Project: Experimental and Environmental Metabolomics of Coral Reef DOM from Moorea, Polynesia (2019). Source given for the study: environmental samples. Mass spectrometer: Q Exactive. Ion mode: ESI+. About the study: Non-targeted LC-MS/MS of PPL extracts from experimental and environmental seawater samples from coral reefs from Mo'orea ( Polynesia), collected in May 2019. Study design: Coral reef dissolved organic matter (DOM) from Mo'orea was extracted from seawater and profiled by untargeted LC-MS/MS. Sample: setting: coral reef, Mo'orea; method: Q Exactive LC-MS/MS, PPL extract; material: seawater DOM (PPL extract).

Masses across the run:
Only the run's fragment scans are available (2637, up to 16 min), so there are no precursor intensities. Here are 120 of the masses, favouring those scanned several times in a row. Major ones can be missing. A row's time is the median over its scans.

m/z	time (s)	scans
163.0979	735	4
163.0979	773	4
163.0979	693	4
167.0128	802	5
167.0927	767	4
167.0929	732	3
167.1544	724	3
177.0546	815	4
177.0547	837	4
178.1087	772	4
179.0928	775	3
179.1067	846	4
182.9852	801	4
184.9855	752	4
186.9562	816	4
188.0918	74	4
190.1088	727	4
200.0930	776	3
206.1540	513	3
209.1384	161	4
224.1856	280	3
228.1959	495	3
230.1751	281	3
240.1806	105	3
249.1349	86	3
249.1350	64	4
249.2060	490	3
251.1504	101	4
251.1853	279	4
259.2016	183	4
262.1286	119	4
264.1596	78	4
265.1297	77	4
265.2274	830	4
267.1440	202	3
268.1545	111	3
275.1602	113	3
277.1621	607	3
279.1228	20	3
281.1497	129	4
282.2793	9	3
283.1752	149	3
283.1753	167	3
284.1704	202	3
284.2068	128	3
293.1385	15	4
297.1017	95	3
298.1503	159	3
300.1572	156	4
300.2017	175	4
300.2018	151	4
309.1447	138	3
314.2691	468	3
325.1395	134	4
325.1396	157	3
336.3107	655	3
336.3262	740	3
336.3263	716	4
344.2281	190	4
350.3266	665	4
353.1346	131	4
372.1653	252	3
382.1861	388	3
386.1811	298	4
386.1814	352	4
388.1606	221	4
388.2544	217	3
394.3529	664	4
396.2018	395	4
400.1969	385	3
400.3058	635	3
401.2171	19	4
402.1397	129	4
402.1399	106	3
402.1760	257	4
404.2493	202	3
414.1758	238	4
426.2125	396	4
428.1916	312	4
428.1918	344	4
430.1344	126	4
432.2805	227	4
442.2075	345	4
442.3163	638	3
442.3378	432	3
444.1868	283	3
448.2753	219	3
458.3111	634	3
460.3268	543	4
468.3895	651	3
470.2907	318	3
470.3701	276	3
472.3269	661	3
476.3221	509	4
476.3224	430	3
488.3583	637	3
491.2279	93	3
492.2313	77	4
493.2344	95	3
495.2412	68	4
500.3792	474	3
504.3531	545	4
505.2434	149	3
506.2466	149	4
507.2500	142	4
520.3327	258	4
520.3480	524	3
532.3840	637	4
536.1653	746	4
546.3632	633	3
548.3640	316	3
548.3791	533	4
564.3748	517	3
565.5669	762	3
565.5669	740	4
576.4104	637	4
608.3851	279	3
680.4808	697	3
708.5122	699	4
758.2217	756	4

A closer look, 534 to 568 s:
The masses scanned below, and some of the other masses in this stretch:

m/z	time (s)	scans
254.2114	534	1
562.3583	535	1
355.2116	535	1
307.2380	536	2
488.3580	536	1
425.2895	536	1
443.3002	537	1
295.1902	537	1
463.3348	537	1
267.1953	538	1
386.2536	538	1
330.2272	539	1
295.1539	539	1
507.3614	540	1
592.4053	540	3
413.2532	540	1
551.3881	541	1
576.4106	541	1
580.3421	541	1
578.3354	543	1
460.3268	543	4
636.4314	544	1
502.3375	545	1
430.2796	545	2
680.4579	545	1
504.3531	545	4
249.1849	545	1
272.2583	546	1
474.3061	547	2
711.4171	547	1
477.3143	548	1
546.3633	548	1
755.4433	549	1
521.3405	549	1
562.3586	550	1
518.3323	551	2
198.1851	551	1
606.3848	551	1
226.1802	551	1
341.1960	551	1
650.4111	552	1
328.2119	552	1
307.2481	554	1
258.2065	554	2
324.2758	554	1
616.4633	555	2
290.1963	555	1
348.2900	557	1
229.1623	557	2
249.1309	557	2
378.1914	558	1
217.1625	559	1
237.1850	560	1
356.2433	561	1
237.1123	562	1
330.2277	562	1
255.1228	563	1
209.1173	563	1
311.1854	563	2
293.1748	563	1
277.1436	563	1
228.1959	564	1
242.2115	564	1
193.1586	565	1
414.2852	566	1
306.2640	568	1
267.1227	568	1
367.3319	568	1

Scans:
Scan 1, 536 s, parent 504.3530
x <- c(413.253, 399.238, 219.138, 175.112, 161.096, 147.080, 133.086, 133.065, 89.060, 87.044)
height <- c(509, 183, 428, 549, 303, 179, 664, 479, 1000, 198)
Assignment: C26H50NO8+; most likely C26H46O8 as [M+NH4]+. No structure assigned. (p = 0.98).
Peak formulas, by exact mass: 219.138 C14H19O2+ | 175.112 C12H15O+ | 161.096 C11H13O+ | 147.080 C10H11O+ | 133.086 C6H13O3+ | 133.065 C9H9O+ | 89.060 C4H9O2+ | 87.044 C4H7O2+

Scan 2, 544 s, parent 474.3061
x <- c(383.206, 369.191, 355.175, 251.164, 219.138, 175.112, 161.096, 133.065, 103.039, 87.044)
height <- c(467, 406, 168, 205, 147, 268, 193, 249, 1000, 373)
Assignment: C24H44NO8+; most likely C24H40O8 as [M+NH4]+. No structure assigned. (p = 0.90).
Peak formulas, by exact mass: 251.164 C15H23O3+ | 219.138 C14H19O2+ | 175.112 C12H15O+ | 161.096 C11H13O+ | 133.065 C9H9O+ | 103.039 C4H7O3+ | 87.044 C4H7O2+

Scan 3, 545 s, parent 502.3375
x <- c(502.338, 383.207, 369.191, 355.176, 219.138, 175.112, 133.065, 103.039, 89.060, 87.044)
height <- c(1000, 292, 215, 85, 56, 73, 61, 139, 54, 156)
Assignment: Small ions: 103.039 C4H7O3+, 89.060 C4H9O2+, 87.044 C4H7O2+.

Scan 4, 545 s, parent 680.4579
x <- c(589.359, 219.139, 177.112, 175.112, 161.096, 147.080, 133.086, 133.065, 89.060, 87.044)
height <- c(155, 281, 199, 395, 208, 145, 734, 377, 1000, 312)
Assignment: Formula candidates: C34H66NO12+, score 0.64. If right, neutral C34H62O12, [M+NH4]+. Under C34H66NO12+: peaks explained: 219.139 C14H19O2+, 177.112 C8H17O4+, 175.112 C12H15O+, 161.096 C11H13O+, 147.080 C10H11O+, 133.086 C6H13O3+, 133.065 C9H9O+, 89.060 C4H9O2+, 87.044 C4H7O2+.

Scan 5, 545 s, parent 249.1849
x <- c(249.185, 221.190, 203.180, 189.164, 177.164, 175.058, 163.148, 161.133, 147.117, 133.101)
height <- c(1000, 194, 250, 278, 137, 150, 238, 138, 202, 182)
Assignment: Ion formula C16H25O2+; adduct and structure open. (p = 1.00).
Peak formulas, by exact mass: 249.185 C16H25O2+ (precursor) | 221.190 C15H25O+ | 203.180 C15H23+ | 189.164 C14H21+ | 177.164 C13H21+ | 163.148 C12H19+ | 161.133 C12H17+ | 147.117 C11H15+ | 133.101 C10H13+

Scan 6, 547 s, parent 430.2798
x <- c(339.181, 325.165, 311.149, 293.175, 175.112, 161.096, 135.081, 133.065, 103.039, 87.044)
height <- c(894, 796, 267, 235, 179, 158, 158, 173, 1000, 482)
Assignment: Tentative composition C22H40NO7+. (p = 0.75).
Peak formulas, by exact mass: 175.112 C12H15O+ | 161.096 C11H13O+ | 135.081 C9H11O+ | 133.065 C9H9O+ | 103.039 C4H7O3+ | 87.044 C4H7O2+

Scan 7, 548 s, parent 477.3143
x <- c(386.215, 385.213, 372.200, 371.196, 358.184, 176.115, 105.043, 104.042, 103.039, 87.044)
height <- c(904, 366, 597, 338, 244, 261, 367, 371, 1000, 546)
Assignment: Small ions: 103.039 C4H7O3+, 87.044 C4H7O2+.

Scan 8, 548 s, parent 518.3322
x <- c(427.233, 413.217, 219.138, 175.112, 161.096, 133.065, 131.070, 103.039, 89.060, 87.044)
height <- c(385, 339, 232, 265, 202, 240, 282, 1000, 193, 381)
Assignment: C26H48NO9+; most likely C26H44O9 as [M+NH4]+. No structure assigned. (p = 0.97).
Peak formulas, by exact mass: 219.138 C14H19O2+ | 175.112 C12H15O+ | 161.096 C11H13O+ | 133.065 C9H9O+ | 131.070 C6H11O3+ | 103.039 C4H7O3+ | 89.060 C4H9O2+ | 87.044 C4H7O2+

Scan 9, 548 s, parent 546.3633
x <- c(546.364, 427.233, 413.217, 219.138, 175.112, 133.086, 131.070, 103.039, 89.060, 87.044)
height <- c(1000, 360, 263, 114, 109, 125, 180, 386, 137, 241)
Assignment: Small ions: 133.086 C6H13O3+, 131.070 C6H11O3+, 103.039 C4H7O3+, 89.060 C4H9O2+, 87.044 C4H7O2+.

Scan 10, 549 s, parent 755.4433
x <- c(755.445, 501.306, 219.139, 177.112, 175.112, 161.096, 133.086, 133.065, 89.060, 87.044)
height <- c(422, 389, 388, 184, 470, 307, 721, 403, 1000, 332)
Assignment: Formula candidates: C36H67O16+, score 0.76. If right, neutral C36H66O16, [M+H]+. Under C36H67O16+: assigned product ions: 501.306 C26H45O9+, 219.139 C14H19O2+, 177.112 C8H17O4+, 175.112 C12H15O+, 161.096 C11H13O+, 133.086 C6H13O3+, 133.065 C9H9O+, 89.060 C4H9O2+, 87.044 C4H7O2+.

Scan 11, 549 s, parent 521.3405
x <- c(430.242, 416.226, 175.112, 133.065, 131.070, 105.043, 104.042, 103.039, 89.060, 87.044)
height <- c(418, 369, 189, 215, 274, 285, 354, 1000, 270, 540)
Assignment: Small ions: 131.070 C6H11O3+, 103.039 C4H7O3+, 89.060 C4H9O2+, 87.044 C4H7O2+.

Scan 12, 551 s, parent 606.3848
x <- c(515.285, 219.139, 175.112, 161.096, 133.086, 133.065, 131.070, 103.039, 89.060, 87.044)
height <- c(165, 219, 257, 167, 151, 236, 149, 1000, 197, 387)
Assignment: C30H56NO11+; most likely C30H52O11 as [M+NH4]+. No structure assigned. (p = 0.99).
Peak formulas, by exact mass: 219.139 C14H19O2+ | 175.112 C12H15O+ | 161.096 C11H13O+ | 133.086 C6H13O3+ | 133.065 C9H9O+ | 131.070 C6H11O3+ | 103.039 C4H7O3+ | 89.060 C4H9O2+ | 87.044 C4H7O2+

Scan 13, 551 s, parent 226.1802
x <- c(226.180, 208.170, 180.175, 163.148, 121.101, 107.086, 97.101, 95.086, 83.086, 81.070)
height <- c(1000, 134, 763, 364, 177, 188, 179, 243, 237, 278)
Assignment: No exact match. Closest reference: Brassylic acid, O=C(O)CCCCCCCCCCCC(=O)O ([M+H-H2O]+ 227.1642), shifted by -0.9840 (+HN -O). That gives C13H24NO2+. Reads as O replaced by NH (such as acid to amide). The scaffold is a hypothesis.
Peak formulas, by exact mass: 226.180 C13H24NO2+ (precursor) | 208.170 C13H22NO+ | 180.175 C12H22N+ | 163.148 C12H19+ | 121.101 C9H13+ | 107.086 C8H11+ | 97.101 C7H13+ | 95.086 C7H11+ | 83.086 C6H11+ | 81.070 C6H9+

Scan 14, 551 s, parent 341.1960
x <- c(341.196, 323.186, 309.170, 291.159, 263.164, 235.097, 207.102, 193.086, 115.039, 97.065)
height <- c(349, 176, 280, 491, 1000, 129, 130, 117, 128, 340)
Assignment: Ion formula C18H29O6+; adduct and structure open. (p = 0.99).
Peak formulas, by exact mass: 341.196 C18H29O6+ (precursor) | 323.186 C18H27O5+ | 309.170 C17H25O5+ | 291.159 C17H23O4+ | 263.164 C16H23O3+ | 207.102 C12H15O3+ | 193.086 C11H13O3+ | 115.039 C5H7O3+ | 97.065 C6H9O+

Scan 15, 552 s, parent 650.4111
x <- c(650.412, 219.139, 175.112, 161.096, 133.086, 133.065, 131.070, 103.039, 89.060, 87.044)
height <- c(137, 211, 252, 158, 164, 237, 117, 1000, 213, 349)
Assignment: C32H60NO12+; most likely C32H56O12 as [M+NH4]+. No structure assigned. (p = 0.98). Likely class: Benzene and substituted derivatives.
Peak formulas, by exact mass: 650.412 C32H60NO12+ (precursor) | 219.139 C14H19O2+ | 175.112 C12H15O+ | 161.096 C11H13O+ | 133.086 C6H13O3+ | 133.065 C9H9O+ | 131.070 C6H11O3+ | 103.039 C4H7O3+ | 89.060 C4H9O2+ | 87.044 C4H7O2+

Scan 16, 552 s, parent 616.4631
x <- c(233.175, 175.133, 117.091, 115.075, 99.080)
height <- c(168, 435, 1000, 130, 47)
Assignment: PPG (10), CC(O)COC(C)COC(C)COC(C)COC(C)COC(C)COC(C)COC(C)COC(C)COC(C)CO or a close isomer (C30H62O11, [M+NH4]+). (p = 0.95). Likely class: Organooxygen compounds.
Peak formulas, by exact mass: 233.175 C12H25O4+ | 175.133 C9H19O3+ | 117.091 C6H13O2+ | 115.075 C6H11O2+ | 99.080 C6H11O+
Structure candidates for C30H62O11 [M+NH4]+, most likely first: PPG (10), CC(O)COC(C)COC(C)COC(C)COC(C)COC(C)COC(C)COC(C)COC(C)COC(C)CO: 0.48 | CC(O)COC(C)COC(C)COC(C)COC(C)COCC(C)OCC(C)OCC(C)OCC(C)OCC(C)O: 0.10 | none of these: 0.42

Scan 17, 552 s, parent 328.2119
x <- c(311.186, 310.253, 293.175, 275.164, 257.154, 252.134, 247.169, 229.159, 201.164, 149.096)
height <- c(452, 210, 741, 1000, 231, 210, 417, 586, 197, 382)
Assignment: C17H30NO5+; most likely C17H26O5 as [M+NH4]+. No structure assigned. (p = 0.99).
Peak formulas, by exact mass: 311.186 C17H27O5+ | 293.175 C17H25O4+ | 275.164 C17H23O3+ | 257.154 C17H21O2+ | 247.169 C16H23O2+ | 229.159 C16H21O+ | 201.164 C15H21+ | 149.096 C10H13O+

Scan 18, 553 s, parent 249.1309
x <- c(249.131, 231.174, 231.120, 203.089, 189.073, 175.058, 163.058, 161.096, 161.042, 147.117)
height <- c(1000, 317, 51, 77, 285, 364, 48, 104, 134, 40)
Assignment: Ion formula C15H21OS+; adduct and structure open. (p = 0.91).
Peak formulas, by exact mass: 249.131 C15H21OS+ (precursor) | 231.120 C15H19S+ | 203.089 C13H15S+ | 189.073 C12H13S+ | 175.058 C11H11S+ | 163.058 C10H11S+ | 161.096 C11H13O+ | 161.042 C10H9S+ | 147.117 C11H15+

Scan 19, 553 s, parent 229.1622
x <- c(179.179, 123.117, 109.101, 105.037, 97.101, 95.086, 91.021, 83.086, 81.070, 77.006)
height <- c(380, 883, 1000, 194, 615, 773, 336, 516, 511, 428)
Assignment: Formula candidates: C13H25OS+, score 0.85. If right, neutral C13H24OS, [M+H]+. Under C13H25OS+: assigned product ions: 179.179 C13H23+, 123.117 C9H15+, 109.101 C8H13+, 105.037 C4H9OS+, 97.101 C7H13+, 95.086 C7H11+, 91.021 C3H7OS+, 83.086 C6H11+, 81.070 C6H9+, 77.006 C2H5OS+.

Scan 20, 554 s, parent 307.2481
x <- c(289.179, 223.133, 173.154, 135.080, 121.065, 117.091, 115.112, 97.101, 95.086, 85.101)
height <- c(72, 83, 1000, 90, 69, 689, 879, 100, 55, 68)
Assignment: C16H35O5+; most likely C16H34O5 as [M+H]+. No structure assigned. (p = 0.98). Likely class: Organooxygen compounds.
Peak formulas, by exact mass: 173.154 C10H21O2+ | 135.080 C9H11O+ | 121.065 C8H9O+ | 117.091 C6H13O2+ | 115.112 C7H15O+ | 97.101 C7H13+ | 95.086 C7H11+ | 85.101 C6H13+

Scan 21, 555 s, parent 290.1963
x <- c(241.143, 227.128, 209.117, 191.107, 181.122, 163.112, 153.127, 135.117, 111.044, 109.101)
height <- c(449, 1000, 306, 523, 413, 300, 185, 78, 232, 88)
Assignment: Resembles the [M+NH4]+ spectrum of 4-Oxododecanedioic acid (O=C(O)CCCCCCCC(=O)CCC(=O)O, m/z 262.1649); the precursor differs by +C2H4. That gives C14H24O5 ([M+NH4]+). The formula is firmer than the structure.
Peak formulas, by exact mass: 227.128 C12H19O4+ | 209.117 C12H17O3+ | 191.107 C12H15O2+ | 181.122 C11H17O2+ | 163.112 C11H15O+ | 153.127 C10H17O+ | 135.117 C10H15+ | 111.044 C6H7O2+ | 109.101 C8H13+

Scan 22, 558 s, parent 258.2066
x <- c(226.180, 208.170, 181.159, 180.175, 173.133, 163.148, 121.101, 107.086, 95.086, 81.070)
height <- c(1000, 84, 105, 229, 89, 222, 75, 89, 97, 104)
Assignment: Ion formula C14H28NO3+; adduct and structure open. (p = 1.00). Likely class: Fatty Acyls.
Peak formulas, by exact mass: 226.180 C13H24NO2+ | 208.170 C13H22NO+ | 181.159 C12H21O+ | 180.175 C12H22N+ | 173.133 C13H17+ | 163.148 C12H19+ | 121.101 C9H13+ | 107.086 C8H11+ | 95.086 C7H11+ | 81.070 C6H9+

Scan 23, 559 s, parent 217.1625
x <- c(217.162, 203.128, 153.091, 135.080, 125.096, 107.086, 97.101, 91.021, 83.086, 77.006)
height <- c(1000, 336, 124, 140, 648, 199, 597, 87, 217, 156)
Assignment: C12H25OS+; most likely C12H24OS as [M+H]+. No structure assigned. (p = 0.90).
Peak formulas, by exact mass: 217.162 C12H25OS+ (precursor) | 125.096 C8H13O+ | 107.086 C8H11+ | 97.101 C7H13+ | 91.021 C3H7OS+ | 83.086 C6H11+ | 77.006 C2H5OS+

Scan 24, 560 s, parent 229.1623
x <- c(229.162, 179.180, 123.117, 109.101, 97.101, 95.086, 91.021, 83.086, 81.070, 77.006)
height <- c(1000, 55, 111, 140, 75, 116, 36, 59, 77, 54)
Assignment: C13H25OS+; most likely C13H24OS as [M+H]+. No structure assigned. (p = 0.91).
Peak formulas, by exact mass: 229.162 C13H25OS+ (precursor) | 179.180 C13H23+ | 123.117 C9H15+ | 109.101 C8H13+ | 97.101 C7H13+ | 95.086 C7H11+ | 91.021 C3H7OS+ | 83.086 C6H11+ | 81.070 C6H9+ | 77.006 C2H5OS+

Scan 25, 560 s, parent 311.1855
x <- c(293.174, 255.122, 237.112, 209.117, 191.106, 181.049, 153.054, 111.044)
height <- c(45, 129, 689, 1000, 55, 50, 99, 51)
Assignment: Tentative composition C17H27O5+. (p = 0.83).
Peak formulas, by exact mass: 293.174 C17H25O4+ | 255.122 C13H19O5+ | 237.112 C13H17O4+ | 209.117 C12H17O3+ | 191.106 C12H15O2+ | 181.049 C9H9O4+ | 153.054 C8H9O3+ | 111.044 C6H7O2+

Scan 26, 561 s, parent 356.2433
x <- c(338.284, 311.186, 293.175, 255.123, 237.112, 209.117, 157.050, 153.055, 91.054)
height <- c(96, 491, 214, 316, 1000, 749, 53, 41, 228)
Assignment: C19H34NO5+; most likely C19H30O5 as [M+NH4]+. No structure assigned. (p = 0.85).
Peak formulas, by exact mass: 311.186 C17H27O5+ | 293.175 C17H25O4+ | 255.123 C13H19O5+ | 209.117 C12H17O3+ | 157.050 C7H9O4+ | 153.055 C8H9O3+ | 91.054 C7H7+

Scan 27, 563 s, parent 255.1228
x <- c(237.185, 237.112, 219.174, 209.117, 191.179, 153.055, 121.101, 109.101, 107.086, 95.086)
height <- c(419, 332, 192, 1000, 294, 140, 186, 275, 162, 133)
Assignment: Ion formula C13H19O5+; adduct and structure open. (p = 1.00).
Peak formulas, by exact mass: 237.112 C13H17O4+ | 209.117 C12H17O3+ | 153.055 C8H9O3+ | 121.101 C9H13+ | 109.101 C8H13+ | 107.086 C8H11+ | 95.086 C7H11+

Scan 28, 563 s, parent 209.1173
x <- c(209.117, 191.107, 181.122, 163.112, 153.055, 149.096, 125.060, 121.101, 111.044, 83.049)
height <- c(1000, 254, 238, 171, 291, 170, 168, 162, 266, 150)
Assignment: Ion formula C12H17O3+; adduct and structure open. (p = 1.00).
Peak formulas, by exact mass: 209.117 C12H17O3+ (precursor) | 191.107 C12H15O2+ | 181.122 C11H17O2+ | 163.112 C11H15O+ | 153.055 C8H9O3+ | 149.096 C10H13O+ | 125.060 C7H9O2+ | 121.101 C9H13+ | 111.044 C6H7O2+ | 83.049 C5H7O+

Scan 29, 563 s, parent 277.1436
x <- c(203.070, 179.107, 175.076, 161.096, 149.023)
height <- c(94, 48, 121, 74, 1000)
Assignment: Ion formula C16H21O4+; adduct and structure open. (p = 1.00).
Peak formulas, by exact mass: 203.070 C12H11O3+ | 179.107 C11H15O2+ | 175.076 C11H11O2+ | 161.096 C11H13O+ | 149.023 C8H5O3+

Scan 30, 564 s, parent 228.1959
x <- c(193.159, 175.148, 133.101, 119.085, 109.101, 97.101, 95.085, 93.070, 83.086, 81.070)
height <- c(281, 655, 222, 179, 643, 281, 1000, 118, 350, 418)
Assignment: Ion formula C13H26NO2+; adduct and structure open. (p = 1.00).
Peak formulas, by exact mass: 193.159 C13H21O+ | 175.148 C13H19+ | 133.101 C10H13+ | 119.085 C9H11+ | 109.101 C8H13+ | 97.101 C7H13+ | 95.085 C7H11+ | 93.070 C7H9+ | 83.086 C6H11+ | 81.070 C6H9+

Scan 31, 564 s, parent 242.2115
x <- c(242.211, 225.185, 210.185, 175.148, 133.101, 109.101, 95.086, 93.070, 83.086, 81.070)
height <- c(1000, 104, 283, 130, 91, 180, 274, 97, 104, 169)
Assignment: Ion formula C14H28NO2+; adduct and structure open. (p = 1.00).
Peak formulas, by exact mass: 242.211 C14H28NO2+ (precursor) | 225.185 C14H25O2+ | 210.185 C13H24NO+ | 175.148 C13H19+ | 133.101 C10H13+ | 109.101 C8H13+ | 95.086 C7H11+ | 93.070 C7H9+ | 83.086 C6H11+ | 81.070 C6H9+

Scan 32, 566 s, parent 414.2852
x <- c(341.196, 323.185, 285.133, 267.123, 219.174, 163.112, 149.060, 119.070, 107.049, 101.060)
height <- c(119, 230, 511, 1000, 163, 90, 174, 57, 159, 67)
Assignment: Ion formula C22H40NO6+; adduct and structure open. Some main peaks are unassigned, so the spectrum may be mixed.

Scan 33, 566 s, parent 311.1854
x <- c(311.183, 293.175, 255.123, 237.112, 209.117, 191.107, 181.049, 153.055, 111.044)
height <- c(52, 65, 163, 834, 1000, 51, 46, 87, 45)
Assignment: C17H27O5+; most likely C17H26O5 as [M+H]+. No structure assigned. (p = 0.83).
Peak formulas, by exact mass: 311.183 C17H27O5+ (precursor) | 293.175 C17H25O4+ | 255.123 C13H19O5+ | 237.112 C13H17O4+ | 209.117 C12H17O3+ | 191.107 C12H15O2+ | 181.049 C9H9O4+ | 153.055 C8H9O3+ | 111.044 C6H7O2+

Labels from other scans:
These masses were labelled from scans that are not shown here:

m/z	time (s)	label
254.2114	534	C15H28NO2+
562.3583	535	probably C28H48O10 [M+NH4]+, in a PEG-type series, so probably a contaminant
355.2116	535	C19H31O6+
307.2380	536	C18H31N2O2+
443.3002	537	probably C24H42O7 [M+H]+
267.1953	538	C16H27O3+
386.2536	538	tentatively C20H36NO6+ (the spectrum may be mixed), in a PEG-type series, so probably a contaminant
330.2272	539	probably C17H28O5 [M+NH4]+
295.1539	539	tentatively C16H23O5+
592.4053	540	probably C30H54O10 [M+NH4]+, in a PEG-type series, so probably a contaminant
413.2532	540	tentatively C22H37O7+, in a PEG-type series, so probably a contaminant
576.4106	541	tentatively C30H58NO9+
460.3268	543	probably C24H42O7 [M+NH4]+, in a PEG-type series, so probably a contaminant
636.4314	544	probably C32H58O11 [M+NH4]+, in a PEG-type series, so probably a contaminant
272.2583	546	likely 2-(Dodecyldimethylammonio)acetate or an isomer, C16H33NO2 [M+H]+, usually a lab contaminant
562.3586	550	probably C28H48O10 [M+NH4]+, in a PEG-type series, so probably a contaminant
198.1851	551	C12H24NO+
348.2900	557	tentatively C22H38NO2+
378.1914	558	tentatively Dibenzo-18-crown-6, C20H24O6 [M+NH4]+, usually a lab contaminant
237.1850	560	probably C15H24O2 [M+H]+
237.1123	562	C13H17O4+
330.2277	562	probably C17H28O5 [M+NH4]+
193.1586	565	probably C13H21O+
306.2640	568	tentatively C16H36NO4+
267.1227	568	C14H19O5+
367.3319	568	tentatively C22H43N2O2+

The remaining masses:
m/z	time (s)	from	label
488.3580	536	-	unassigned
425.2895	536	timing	probably [M+H-H2O]+ of the molecule that gives 443.3002 (C24H42O7)
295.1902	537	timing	probably [M+H-H2O]+ of the molecule that gives 330.2272 (C17H28O5)
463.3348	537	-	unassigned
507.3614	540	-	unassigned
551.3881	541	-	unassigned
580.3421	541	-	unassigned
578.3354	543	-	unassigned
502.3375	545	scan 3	unassigned
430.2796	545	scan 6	tentatively C22H40NO7+, in a PEG-type series, so probably a contaminant
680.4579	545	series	likely a PEG-type polymer or detergent, in a series 44.026 Da apart in neutral mass
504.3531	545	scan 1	probably C26H46O8 [M+NH4]+, in a PEG-type series, so probably a contaminant
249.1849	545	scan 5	C16H25O2+, in a PEG-type series, so probably a contaminant
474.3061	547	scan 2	probably C24H40O8 [M+NH4]+, in a PEG-type series, so probably a contaminant
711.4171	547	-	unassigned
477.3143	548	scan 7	unassigned
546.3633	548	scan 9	unassigned
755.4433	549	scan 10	unassigned
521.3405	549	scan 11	unassigned
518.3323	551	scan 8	probably C26H44O9 [M+NH4]+, in a PEG-type series, so probably a contaminant
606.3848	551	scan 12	probably C30H52O11 [M+NH4]+, in a PEG-type series, so probably a contaminant
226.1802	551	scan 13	C13H24NO2+
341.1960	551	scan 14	C18H29O6+
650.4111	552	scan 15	probably C32H56O12 [M+NH4]+, in a PEG-type series, so probably a contaminant
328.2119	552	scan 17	probably C17H26O5 [M+NH4]+
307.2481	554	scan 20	probably C16H34O5 [M+H]+
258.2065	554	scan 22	C14H28NO3+
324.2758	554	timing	probably [M+NH4]+ of the molecule that gives 307.2481 (C16H34O5)
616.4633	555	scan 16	PPG (10) or an isomer, C30H62O11 [M+NH4]+, usually a lab contaminant
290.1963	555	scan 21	probably C14H24O5 [M+NH4]+
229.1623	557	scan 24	probably C13H24OS [M+H]+
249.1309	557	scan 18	C15H21OS+
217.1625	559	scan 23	probably C12H24OS [M+H]+
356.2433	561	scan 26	probably C19H30O5 [M+NH4]+, in a PEG-type series, so probably a contaminant
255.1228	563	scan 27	C13H19O5+
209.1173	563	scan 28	C12H17O3+
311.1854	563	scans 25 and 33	probably C17H26O5 [M+H]+
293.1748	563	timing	probably [M+H-H2O]+ of the molecule that gives 311.1854 (C17H26O5)
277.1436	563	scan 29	C16H21O4+
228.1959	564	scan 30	C13H26NO2+
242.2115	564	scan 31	C14H28NO2+
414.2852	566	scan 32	probably C22H40NO6+ (the spectrum may be mixed)

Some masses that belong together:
- At 537 s, 2 masses probably come from one molecule, C24H42O7: 443.3002 [M+H]+ and 425.2895 [M+H-H2O]+.
- At 539 s, 2 masses probably come from one molecule, C17H28O5: 330.2272 [M+NH4]+ and 295.1902 [M+H-H2O]+.
- At 554 s, 2 masses probably come from one molecule, C16H34O5: 307.2481 [M+H]+ and 324.2758 [M+NH4]+.
- At 563 s, 2 masses probably come from one molecule, C17H26O5: 311.1854 [M+H]+ and 293.1748 [M+H-H2O]+.